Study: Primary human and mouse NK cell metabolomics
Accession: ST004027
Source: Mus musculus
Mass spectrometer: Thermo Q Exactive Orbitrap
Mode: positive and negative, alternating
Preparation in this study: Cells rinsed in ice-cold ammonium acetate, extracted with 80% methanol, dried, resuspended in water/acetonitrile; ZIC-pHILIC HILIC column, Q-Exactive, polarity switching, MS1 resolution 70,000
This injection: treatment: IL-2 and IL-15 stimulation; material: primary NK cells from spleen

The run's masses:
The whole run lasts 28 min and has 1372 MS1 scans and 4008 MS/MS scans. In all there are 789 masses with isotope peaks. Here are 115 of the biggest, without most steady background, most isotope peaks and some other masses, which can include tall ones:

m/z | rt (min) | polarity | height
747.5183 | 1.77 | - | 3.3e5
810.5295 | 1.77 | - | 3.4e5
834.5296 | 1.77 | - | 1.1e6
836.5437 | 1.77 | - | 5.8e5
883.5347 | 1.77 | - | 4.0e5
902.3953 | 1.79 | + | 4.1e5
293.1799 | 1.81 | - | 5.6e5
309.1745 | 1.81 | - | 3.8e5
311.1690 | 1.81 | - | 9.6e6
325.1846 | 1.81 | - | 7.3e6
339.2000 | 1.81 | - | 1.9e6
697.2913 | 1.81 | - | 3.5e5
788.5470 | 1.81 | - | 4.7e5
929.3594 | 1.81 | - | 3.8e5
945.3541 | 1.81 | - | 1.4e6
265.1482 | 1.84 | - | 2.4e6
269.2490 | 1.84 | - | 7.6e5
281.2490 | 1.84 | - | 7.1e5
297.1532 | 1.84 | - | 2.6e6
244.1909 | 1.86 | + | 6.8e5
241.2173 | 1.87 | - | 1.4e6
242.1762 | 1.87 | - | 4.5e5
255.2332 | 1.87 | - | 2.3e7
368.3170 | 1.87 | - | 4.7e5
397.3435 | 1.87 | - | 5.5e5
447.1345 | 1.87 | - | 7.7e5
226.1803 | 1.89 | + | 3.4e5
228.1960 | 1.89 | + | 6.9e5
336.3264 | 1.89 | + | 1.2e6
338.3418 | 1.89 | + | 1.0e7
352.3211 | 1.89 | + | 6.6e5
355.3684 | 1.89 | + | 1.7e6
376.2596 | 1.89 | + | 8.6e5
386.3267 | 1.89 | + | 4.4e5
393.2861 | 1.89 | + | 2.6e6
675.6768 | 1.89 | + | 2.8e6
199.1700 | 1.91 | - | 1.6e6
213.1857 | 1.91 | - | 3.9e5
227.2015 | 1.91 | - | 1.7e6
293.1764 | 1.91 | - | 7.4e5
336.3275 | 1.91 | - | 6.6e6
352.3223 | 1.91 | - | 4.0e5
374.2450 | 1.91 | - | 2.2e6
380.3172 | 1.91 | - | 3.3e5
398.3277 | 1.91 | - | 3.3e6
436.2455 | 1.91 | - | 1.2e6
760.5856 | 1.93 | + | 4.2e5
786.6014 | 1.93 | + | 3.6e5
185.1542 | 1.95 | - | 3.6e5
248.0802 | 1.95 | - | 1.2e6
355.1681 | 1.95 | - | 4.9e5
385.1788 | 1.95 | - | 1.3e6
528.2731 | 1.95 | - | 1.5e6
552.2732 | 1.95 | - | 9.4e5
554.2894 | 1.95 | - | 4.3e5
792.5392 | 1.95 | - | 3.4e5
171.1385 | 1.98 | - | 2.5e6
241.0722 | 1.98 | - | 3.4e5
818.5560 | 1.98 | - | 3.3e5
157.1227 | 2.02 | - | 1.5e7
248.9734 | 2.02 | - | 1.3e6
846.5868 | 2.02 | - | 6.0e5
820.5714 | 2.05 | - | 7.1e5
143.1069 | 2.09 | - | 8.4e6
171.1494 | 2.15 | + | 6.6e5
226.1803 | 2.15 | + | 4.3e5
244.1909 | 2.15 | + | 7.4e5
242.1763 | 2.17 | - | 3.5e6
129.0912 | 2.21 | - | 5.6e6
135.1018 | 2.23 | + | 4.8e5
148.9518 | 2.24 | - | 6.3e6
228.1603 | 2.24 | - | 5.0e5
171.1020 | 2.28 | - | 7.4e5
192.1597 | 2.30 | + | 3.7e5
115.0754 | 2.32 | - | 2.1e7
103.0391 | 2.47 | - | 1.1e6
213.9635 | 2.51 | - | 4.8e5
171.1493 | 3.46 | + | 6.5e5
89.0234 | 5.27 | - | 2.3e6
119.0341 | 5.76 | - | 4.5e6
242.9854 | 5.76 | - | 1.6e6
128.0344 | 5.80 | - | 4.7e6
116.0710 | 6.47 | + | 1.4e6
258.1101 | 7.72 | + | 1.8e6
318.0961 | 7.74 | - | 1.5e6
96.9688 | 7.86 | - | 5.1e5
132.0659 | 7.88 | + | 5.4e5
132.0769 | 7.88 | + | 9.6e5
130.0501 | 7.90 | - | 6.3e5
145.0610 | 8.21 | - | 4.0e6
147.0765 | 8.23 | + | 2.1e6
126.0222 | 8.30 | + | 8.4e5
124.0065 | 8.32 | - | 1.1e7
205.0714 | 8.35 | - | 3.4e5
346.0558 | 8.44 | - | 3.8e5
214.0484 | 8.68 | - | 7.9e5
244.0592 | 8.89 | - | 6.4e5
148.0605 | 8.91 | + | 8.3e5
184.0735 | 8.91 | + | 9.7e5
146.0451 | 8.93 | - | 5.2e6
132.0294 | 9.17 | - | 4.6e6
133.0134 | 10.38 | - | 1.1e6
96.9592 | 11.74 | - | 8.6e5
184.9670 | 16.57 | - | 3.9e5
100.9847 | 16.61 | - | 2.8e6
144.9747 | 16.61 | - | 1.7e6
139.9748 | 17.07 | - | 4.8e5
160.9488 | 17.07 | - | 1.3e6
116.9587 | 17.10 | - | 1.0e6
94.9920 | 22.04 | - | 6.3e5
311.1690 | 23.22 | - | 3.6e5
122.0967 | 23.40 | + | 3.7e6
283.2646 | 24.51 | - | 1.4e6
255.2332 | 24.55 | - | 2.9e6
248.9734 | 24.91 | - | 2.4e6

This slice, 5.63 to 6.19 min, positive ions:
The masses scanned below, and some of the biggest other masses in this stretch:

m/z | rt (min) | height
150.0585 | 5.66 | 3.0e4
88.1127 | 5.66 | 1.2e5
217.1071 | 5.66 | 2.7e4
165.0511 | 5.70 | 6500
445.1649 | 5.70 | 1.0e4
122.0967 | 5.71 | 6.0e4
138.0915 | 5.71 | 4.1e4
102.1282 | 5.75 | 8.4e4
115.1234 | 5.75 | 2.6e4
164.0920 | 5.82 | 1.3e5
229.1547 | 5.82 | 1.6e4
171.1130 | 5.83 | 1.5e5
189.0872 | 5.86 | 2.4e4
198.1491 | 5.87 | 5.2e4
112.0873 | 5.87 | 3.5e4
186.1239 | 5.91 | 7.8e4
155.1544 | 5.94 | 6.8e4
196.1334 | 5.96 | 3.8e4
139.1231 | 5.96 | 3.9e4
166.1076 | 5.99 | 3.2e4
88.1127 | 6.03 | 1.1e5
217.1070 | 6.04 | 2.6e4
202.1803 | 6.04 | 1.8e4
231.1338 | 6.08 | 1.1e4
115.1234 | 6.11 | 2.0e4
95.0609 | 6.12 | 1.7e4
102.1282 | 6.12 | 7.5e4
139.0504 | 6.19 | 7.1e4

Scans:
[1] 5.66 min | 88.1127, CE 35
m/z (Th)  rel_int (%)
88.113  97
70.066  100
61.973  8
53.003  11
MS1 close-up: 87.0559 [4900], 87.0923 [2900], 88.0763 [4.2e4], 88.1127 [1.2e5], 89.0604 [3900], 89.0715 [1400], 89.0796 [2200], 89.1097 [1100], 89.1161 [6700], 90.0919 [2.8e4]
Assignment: Ion formula probably C5H14N+.

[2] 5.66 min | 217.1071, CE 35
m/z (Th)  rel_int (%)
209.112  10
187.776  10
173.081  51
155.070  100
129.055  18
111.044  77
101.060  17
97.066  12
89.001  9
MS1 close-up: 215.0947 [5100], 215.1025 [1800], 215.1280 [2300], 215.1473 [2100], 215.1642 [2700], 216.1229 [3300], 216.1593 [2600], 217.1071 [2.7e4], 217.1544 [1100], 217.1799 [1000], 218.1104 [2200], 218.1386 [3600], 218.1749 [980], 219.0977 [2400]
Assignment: [M+H]+ of C10H16O5; best candidate, uncertain: Lactone G (AA-DEG), O=C1CCCCC(=O)OCCOCCO1. This scan alone may not settle the call. Estimated probability 0.63.
Chance of each structure: Lactone G (AA-DEG), O=C1CCCCC(=O)OCCOCCO1 as [M+H]+ (0.63) | bis(2-hydroxyethyl) hexanedioate, O=C(CCCCC(=O)OCCO)OCCO as [M+H-H2O]+ (0.06) | 6-[2-(2-hydroxyethoxy)ethoxy]-6-oxohexanoic acid, O=C(O)CCCCC(=O)OCCOCCO as [M+H-H2O]+ (0.05) | other (0.26)
Annotated peaks: 173.081 = C8H13O4+ (C2H4O lost) | 155.070 = C8H11O3+ (C2H6O2 lost) | 129.055 = C6H9O3+ (C4H8O2 lost) | 111.044 = C6H7O2+ | 101.060 = C5H9O2+ | 97.066 = C6H9O+

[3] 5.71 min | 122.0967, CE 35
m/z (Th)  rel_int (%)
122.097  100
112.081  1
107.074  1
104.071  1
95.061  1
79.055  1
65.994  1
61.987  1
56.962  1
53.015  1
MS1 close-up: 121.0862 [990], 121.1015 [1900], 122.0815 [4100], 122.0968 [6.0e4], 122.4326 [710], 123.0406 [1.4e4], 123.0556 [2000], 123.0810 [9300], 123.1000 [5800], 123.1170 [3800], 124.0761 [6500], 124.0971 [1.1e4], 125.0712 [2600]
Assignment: Likely formula C8H11N ([M+H]+, ion C8H12N+).

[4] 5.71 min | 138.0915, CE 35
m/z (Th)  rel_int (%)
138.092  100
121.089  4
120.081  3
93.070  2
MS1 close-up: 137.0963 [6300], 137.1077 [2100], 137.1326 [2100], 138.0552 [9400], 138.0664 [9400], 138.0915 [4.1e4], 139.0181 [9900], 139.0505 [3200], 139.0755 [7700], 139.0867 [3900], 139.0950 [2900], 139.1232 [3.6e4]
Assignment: Likely formula C8H11NO ([M+H]+, ion C8H12NO+). Estimated probability 0.88.
Chance of each structure for C8H11NO [M+H]+: CC1=CCC(C=NO)=CC1 (0.08) | Phenylethanolamine, NCC(O)c1ccccc1 (0.05) | N-methyl-N-(4-methylphenyl)hydroxylamine, Cc1ccc(N(C)O)cc1 (0.05) | other (0.82)
Annotated peaks: 138.092 = precursor | 120.081 = C8H10N+ (H2O lost) | 93.070 = C7H9+ (CH3NO lost)

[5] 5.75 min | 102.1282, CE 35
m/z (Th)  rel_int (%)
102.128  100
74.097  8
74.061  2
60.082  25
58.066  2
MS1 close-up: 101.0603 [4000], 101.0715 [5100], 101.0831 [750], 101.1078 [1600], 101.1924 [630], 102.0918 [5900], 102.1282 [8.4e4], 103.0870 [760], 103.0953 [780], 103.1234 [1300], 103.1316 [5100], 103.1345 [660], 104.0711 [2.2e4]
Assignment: Ion formula C6H16N+; adduct and structure open. Estimated probability 1.00.
Annotated peaks: 102.128 = precursor | 74.097 = C4H12N+ (C2H4 lost) | 60.082 = C3H10N+ (C3H6 lost) | 58.066 = C3H8N+ (C3H8 lost)

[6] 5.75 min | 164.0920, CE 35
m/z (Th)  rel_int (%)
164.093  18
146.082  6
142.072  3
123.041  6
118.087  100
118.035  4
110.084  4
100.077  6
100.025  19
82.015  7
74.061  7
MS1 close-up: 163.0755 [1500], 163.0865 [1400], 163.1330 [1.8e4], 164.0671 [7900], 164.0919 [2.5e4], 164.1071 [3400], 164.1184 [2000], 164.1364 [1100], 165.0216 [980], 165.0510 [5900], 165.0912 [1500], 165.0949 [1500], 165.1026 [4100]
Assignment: [M+H]+ of C6H13NO4; best candidate, uncertain: Bicine, O=C(O)CN(CCO)CCO. Estimated probability 0.57. Likely class: Carboxylic acids and derivatives.
Chance of each structure for C6H13NO4 [M+H]+: Bicine, O=C(O)CN(CCO)CCO (0.57) | 2-[[(2S)-1,1-dihydroxypropan-2-yl]amino]propanoic acid, CC(NC(C)C(O)O)C(=O)O (0.12) | other (0.31)
Annotated peaks: 164.093 = precursor | 146.082 = C6H12NO3+ (H2O lost) | 118.087 = C5H12NO2+ (CH2O2 lost) | 100.077 = C5H10NO+ (CH2O2 + H2O lost) | 74.061 = C3H8NO+ (C3H6O3 lost)

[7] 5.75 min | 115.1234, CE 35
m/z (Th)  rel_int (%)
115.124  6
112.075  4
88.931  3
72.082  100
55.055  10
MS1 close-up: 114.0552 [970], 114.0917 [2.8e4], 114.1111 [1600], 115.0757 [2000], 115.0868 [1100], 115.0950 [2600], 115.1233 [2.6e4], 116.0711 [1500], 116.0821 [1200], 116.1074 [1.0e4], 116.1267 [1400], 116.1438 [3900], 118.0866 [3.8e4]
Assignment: Ion formula C6H15N2+; adduct and structure open. Estimated probability 0.99.
Annotated peaks: 115.124 = precursor | 72.082 = C4H10N+ (C2H5N lost) | 55.055 = C4H7+ (C2H8N2 lost)

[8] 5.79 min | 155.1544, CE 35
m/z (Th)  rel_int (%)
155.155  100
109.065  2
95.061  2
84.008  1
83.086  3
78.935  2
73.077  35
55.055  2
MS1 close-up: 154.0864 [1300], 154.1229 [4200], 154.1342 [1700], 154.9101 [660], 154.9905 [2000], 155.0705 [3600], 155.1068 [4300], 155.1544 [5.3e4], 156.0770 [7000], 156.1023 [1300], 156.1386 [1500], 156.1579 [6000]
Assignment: Ion formula C9H19N2+; adduct and structure open. Estimated probability 0.99.
Annotated peaks: 155.155 = precursor | 83.086 = C6H11+ (C3H8N2 lost) | 73.077 = C3H9N2+ (C6H10 lost) | 55.055 = C4H7+

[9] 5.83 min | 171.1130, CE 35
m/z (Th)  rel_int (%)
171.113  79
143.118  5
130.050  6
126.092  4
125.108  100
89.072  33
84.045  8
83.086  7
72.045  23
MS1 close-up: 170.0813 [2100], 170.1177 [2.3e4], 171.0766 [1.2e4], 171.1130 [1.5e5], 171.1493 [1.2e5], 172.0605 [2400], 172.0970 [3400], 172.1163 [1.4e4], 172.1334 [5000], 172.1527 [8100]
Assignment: Ion formula C8H15N2O2+; adduct and structure open. Estimated probability 0.99.
Annotated peaks: 171.113 = precursor | 143.118 = C7H15N2O+ (CO lost) | 125.108 = C7H13N2+ (CH2O2 lost) | 89.072 = C3H9N2O+ (C5H6O lost) | 84.045 = C4H6NO+ (C4H9NO lost) | 83.086 = C6H11+ (C2H4N2O2 lost) | 72.045 = C3H6NO+ (C5H9NO lost)

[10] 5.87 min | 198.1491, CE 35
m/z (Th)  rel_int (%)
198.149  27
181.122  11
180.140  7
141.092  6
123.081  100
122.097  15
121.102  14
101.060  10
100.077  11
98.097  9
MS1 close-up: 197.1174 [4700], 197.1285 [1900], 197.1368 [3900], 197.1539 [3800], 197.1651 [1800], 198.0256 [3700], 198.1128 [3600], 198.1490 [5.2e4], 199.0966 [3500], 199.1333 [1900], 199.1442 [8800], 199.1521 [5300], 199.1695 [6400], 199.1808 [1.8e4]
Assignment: Ion formula C11H20NO2+; adduct and structure open. Estimated probability 1.00.
Annotated peaks: 198.149 = precursor | 181.122 = C11H17O2+ (NH3 lost) | 180.140 = C11H18NO+ (H2O lost) | 141.092 = C8H13O2+ (C3H7N lost) | 123.081 = C8H11O+ (C3H9NO lost) | 122.097 = C8H12N+ (C3H8O2 lost) | 121.102 = C9H13+ (C2H7NO2 lost) | 101.060 = C5H9O2+ (C6H11N lost) | 100.077 = C5H10NO+ (C6H10O lost) | 98.097 = C6H12N+

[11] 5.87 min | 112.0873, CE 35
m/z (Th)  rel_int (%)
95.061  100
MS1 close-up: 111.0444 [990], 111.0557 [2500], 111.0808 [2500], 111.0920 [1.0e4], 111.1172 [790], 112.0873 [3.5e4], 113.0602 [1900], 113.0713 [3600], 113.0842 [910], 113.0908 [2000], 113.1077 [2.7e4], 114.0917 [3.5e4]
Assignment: Likely formula C5H9N3 ([M+H]+, ion C5H10N3+). Estimated probability 0.99.
Chance of each structure for C5H9N3 [M+H]+: Histamine, NCCc1c[nH]cn1 (0.15) | other (0.85)
Annotated peaks: 95.061 = C5H7N2+ (NH3 lost)

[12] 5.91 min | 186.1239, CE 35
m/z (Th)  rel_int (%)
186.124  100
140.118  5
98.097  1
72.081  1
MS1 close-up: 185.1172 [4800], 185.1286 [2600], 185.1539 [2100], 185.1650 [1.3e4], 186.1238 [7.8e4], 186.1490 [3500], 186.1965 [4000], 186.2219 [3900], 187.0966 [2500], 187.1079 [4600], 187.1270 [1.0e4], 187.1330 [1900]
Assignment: Ion formula C8H16N3O2+; adduct and structure open. Estimated probability 0.93.
Annotated peaks: 186.124 = precursor | 140.118 = C7H14N3+ (CH2O2 lost) | 98.097 = C6H12N+ (C2H4N2O2 lost) | 72.081 = C4H10N+

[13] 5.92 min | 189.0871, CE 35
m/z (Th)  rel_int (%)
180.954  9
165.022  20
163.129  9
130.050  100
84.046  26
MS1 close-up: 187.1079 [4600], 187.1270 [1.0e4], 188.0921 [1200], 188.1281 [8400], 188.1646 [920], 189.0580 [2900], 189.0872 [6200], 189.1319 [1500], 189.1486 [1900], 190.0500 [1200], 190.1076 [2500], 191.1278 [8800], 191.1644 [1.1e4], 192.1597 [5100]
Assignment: [M+H]+ of C7H12N2O4; probably Aceglutamide, CC(=O)NC(CCC(N)=O)C(=O)O or a near isomer. Estimated probability 0.83. The spectrum may be mixed.
Chance of each structure for C7H12N2O4 [M+H]+: Aceglutamide, CC(=O)NC(CCC(N)=O)C(=O)O (0.48) | other (0.52)
Annotated peaks: 130.050 = C5H8NO3+ (C2H5NO lost) | 84.046 = C4H6NO+

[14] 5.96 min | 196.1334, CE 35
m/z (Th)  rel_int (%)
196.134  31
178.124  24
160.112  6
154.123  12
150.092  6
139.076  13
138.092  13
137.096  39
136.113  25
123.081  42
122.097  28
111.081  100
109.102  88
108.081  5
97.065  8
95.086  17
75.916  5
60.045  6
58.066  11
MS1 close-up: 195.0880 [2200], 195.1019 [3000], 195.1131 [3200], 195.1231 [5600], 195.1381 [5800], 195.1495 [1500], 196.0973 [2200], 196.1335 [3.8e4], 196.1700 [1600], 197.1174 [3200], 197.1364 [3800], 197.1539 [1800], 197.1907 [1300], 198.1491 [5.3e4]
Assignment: Ion formula C11H18NO2+; adduct and structure open. Estimated probability 0.98.
Annotated peaks: 196.134 = precursor | 178.124 = C11H16NO+ (H2O lost) | 160.112 = C11H14N+ (2 H2O lost) | 154.123 = C9H16NO+ (C2H2O lost) | 150.092 = C9H12NO+ (C2H6O lost) | 139.076 = C8H11O2+ (C3H7N lost) | 138.092 = C8H12NO+ (C3H6O lost) | 137.096 = C9H13O+ (C2H5NO lost) | 136.113 = C9H14N+ (C2H4O2 lost) | 123.081 = C8H11O+ (C3H7NO lost) | 122.097 = C8H12N+ (C3H6O2 lost) | 111.081 = C7H11O+ (C4H7NO lost) | 109.102 = C8H13+ (C3H5NO2 lost) | 108.081 = C7H10N+ (C4H8O2 lost) | 97.065 = C6H9O+ (C5H9NO lost) | 95.086 = C7H11+ | 60.045 = C2H6NO+ | 58.066 = C3H8N+

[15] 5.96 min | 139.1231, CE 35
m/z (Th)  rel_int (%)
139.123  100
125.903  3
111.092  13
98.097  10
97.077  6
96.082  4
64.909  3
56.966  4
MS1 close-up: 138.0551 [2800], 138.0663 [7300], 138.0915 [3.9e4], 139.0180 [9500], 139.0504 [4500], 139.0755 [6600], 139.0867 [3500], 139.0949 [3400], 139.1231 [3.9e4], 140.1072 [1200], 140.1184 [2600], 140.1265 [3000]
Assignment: Ion formula C8H15N2+; adduct and structure open. Estimated probability 1.00.
Annotated peaks: 139.123 = precursor | 111.092 = C6H11N2+ (C2H4 lost) | 98.097 = C6H12N+ (C2H3N lost) | 97.077 = C5H9N2+ (C3H6 lost) | 96.082 = C6H10N+ (C2H5N lost)

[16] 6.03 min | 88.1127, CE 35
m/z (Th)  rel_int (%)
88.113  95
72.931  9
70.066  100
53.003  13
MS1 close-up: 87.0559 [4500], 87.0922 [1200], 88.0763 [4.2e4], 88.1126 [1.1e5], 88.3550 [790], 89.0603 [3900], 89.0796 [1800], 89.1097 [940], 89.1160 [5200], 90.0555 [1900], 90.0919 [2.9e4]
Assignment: Ion formula probably C5H14N+.

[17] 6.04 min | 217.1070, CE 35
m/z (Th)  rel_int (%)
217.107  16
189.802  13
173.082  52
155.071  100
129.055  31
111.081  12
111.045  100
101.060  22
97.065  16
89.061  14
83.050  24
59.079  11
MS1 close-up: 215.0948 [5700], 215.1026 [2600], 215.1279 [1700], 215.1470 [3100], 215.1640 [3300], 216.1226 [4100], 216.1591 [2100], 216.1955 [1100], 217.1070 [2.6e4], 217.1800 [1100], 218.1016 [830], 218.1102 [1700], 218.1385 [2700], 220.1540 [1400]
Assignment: Tentatively Lactone G (AA-DEG), O=C1CCCCC(=O)OCCOCCO1 or a related isomer (C10H16O5, [M+H]+). Estimated probability 0.60.
Chance of each structure for C10H16O5 [M+H]+: Lactone G (AA-DEG), O=C1CCCCC(=O)OCCOCCO1 (0.30) | other (0.70)
Annotated peaks: 217.107 = precursor | 173.082 = C8H13O4+ (C2H4O lost) | 155.071 = C8H11O3+ (C2H6O2 lost) | 129.055 = C6H9O3+ (C4H8O2 lost) | 111.081 = C7H11O+ | 111.045 = C6H7O2+ | 101.060 = C5H9O2+ | 97.065 = C6H9O+ | 89.061 = C4H9O2+ | 83.050 = C5H7O+

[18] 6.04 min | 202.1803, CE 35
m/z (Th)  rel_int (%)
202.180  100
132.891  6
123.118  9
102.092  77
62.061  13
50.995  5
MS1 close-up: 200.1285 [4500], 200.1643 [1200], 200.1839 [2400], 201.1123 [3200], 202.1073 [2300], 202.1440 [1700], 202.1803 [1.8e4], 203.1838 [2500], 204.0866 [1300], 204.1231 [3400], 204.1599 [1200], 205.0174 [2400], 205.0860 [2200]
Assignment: Ion formula C11H24NO2+; adduct and structure open. Estimated probability 1.00.
Chance of each structure for C11H23NO2 [M+H]+: 4-Hydroxy-1-(2-hydroxyethyl)-2,2,6,6-tetramethylpiperidine, CC1(C)CC(O)CC(C)(C)N1CCO (0.22) | other (0.78)
Annotated peaks: 202.180 = precursor | 123.118 = C9H15+ | 102.092 = C5H12NO+ | 62.061 = C2H8NO+

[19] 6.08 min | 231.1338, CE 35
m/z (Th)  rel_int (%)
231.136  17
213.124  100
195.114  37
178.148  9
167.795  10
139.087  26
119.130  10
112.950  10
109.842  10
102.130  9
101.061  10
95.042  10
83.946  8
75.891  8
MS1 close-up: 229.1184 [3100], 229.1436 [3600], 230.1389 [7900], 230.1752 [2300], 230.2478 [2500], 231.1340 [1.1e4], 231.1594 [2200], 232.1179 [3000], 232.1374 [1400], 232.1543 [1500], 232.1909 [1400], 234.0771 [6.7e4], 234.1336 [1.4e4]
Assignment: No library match. Ranked ion formulas (unconfirmed): C10H19N2O4+ 0.88. The first would be C10H18N2O4 as [M+H]+. If C10H19N2O4+: assigned ions: 213.124 C10H17N2O3+, 195.114 C10H15N2O2+, 139.087 C7H11N2O+, 101.061 C5H9O2+. Losses from the precursor: H2O to 213.124, 2 H2O to 195.114.

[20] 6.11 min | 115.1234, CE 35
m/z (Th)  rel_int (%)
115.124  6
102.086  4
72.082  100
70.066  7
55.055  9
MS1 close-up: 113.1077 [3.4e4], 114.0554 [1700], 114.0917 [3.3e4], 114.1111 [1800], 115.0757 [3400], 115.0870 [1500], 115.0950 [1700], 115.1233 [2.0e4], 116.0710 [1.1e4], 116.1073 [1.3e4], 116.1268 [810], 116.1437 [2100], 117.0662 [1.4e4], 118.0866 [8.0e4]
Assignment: Likely formula C6H14N2 ([M+H]+, ion C6H15N2+). Estimated probability 0.74.
Annotated peaks: 115.124 = precursor | 72.082 = C4H10N+ (C2H5N lost) | 70.066 = C4H8N+ (C2H7N lost) | 55.055 = C4H7+ (C2H8N2 lost)

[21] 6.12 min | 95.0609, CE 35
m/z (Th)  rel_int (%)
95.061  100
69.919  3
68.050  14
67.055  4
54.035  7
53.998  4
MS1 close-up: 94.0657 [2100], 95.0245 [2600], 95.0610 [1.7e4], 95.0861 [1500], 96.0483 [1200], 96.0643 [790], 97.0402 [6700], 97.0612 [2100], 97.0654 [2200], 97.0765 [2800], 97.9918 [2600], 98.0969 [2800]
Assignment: Ion formula C5H7N2+; adduct and structure open. Estimated probability 1.00.
Annotated peaks: 95.061 = precursor | 68.050 = C4H6N+ (HCN lost) | 54.035 = C3H4N+ (C2H3N lost)

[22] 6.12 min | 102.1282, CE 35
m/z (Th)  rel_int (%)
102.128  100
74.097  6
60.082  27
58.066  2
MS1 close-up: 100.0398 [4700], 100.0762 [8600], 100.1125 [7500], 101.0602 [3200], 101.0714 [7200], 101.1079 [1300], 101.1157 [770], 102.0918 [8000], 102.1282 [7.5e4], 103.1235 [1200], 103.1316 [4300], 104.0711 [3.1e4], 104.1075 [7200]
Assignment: Ion formula C6H16N+; adduct and structure open. Estimated probability 1.00.
Annotated peaks: 102.128 = precursor | 74.097 = C4H12N+ (C2H4 lost) | 60.082 = C3H10N+ (C3H6 lost) | 58.066 = C3H8N+ (C3H8 lost)

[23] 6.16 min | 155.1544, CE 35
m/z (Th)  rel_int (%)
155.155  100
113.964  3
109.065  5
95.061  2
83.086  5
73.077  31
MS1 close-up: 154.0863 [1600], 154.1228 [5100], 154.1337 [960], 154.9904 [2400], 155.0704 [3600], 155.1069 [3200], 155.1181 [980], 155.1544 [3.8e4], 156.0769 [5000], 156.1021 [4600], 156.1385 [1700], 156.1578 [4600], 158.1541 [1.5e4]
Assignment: Likely formula C9H18N2 ([M+H]+, ion C9H19N2+). Estimated probability 0.74.
Annotated peaks: 155.155 = precursor | 83.086 = C6H11+ (C3H8N2 lost) | 73.077 = C3H9N2+ (C6H10 lost)

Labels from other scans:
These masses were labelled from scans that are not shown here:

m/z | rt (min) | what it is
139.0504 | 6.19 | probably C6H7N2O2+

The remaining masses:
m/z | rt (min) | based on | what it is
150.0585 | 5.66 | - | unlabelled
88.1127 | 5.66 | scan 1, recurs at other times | tentatively C5H14N+ (perhaps background, or a peak's tail)
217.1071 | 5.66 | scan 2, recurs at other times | tentatively Lactone G (AA-DEG), C10H16O5 [M+H]+, usually a lab contaminant (perhaps background, or a peak's tail)
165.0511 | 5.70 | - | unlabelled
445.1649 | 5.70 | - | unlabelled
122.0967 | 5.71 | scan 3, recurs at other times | probably C8H11N [M+H]+ (perhaps background, or a peak's tail)
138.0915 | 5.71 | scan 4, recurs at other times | probably C8H11NO [M+H]+ (perhaps background, or a peak's tail)
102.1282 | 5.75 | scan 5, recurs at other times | C6H16N+ (perhaps background, or a peak's tail)
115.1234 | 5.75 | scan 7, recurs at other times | C6H15N2+ (perhaps background, or a peak's tail)
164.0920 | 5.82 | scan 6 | tentatively Bicine, C6H13NO4 [M+H]+, usually a lab contaminant
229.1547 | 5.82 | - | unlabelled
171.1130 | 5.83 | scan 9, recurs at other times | C8H15N2O2+ (perhaps background, or a peak's tail)
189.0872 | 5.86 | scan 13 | likely Aceglutamide or an isomer, C7H12N2O4 [M+H]+ (the spectrum may be mixed)
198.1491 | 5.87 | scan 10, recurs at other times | C11H20NO2+ (perhaps background, or a peak's tail)
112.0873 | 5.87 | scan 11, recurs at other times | probably C5H9N3 [M+H]+ (perhaps background, or a peak's tail)
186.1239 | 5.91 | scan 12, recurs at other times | C8H16N3O2+ (perhaps background, or a peak's tail)
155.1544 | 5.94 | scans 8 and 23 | probably C9H18N2 [M+H]+
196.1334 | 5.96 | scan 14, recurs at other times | C11H18NO2+ (perhaps background, or a peak's tail)
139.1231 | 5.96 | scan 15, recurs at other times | C8H15N2+ (perhaps background, or a peak's tail)
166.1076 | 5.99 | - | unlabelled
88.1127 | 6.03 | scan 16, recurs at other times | tentatively C5H14N+ (perhaps background, or a peak's tail)
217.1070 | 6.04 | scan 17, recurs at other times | tentatively Lactone G (AA-DEG) or an isomer, C10H16O5 [M+H]+, usually a lab contaminant (perhaps background, or a peak's tail)
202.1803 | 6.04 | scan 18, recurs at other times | C11H24NO2+ (perhaps background, or a peak's tail)
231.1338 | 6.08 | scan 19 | unlabelled
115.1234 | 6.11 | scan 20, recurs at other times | probably C6H14N2 [M+H]+ (perhaps background, or a peak's tail)
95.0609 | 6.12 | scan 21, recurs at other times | C5H7N2+ (perhaps background, or a peak's tail)
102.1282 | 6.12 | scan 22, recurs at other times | C6H16N+ (perhaps background, or a peak's tail)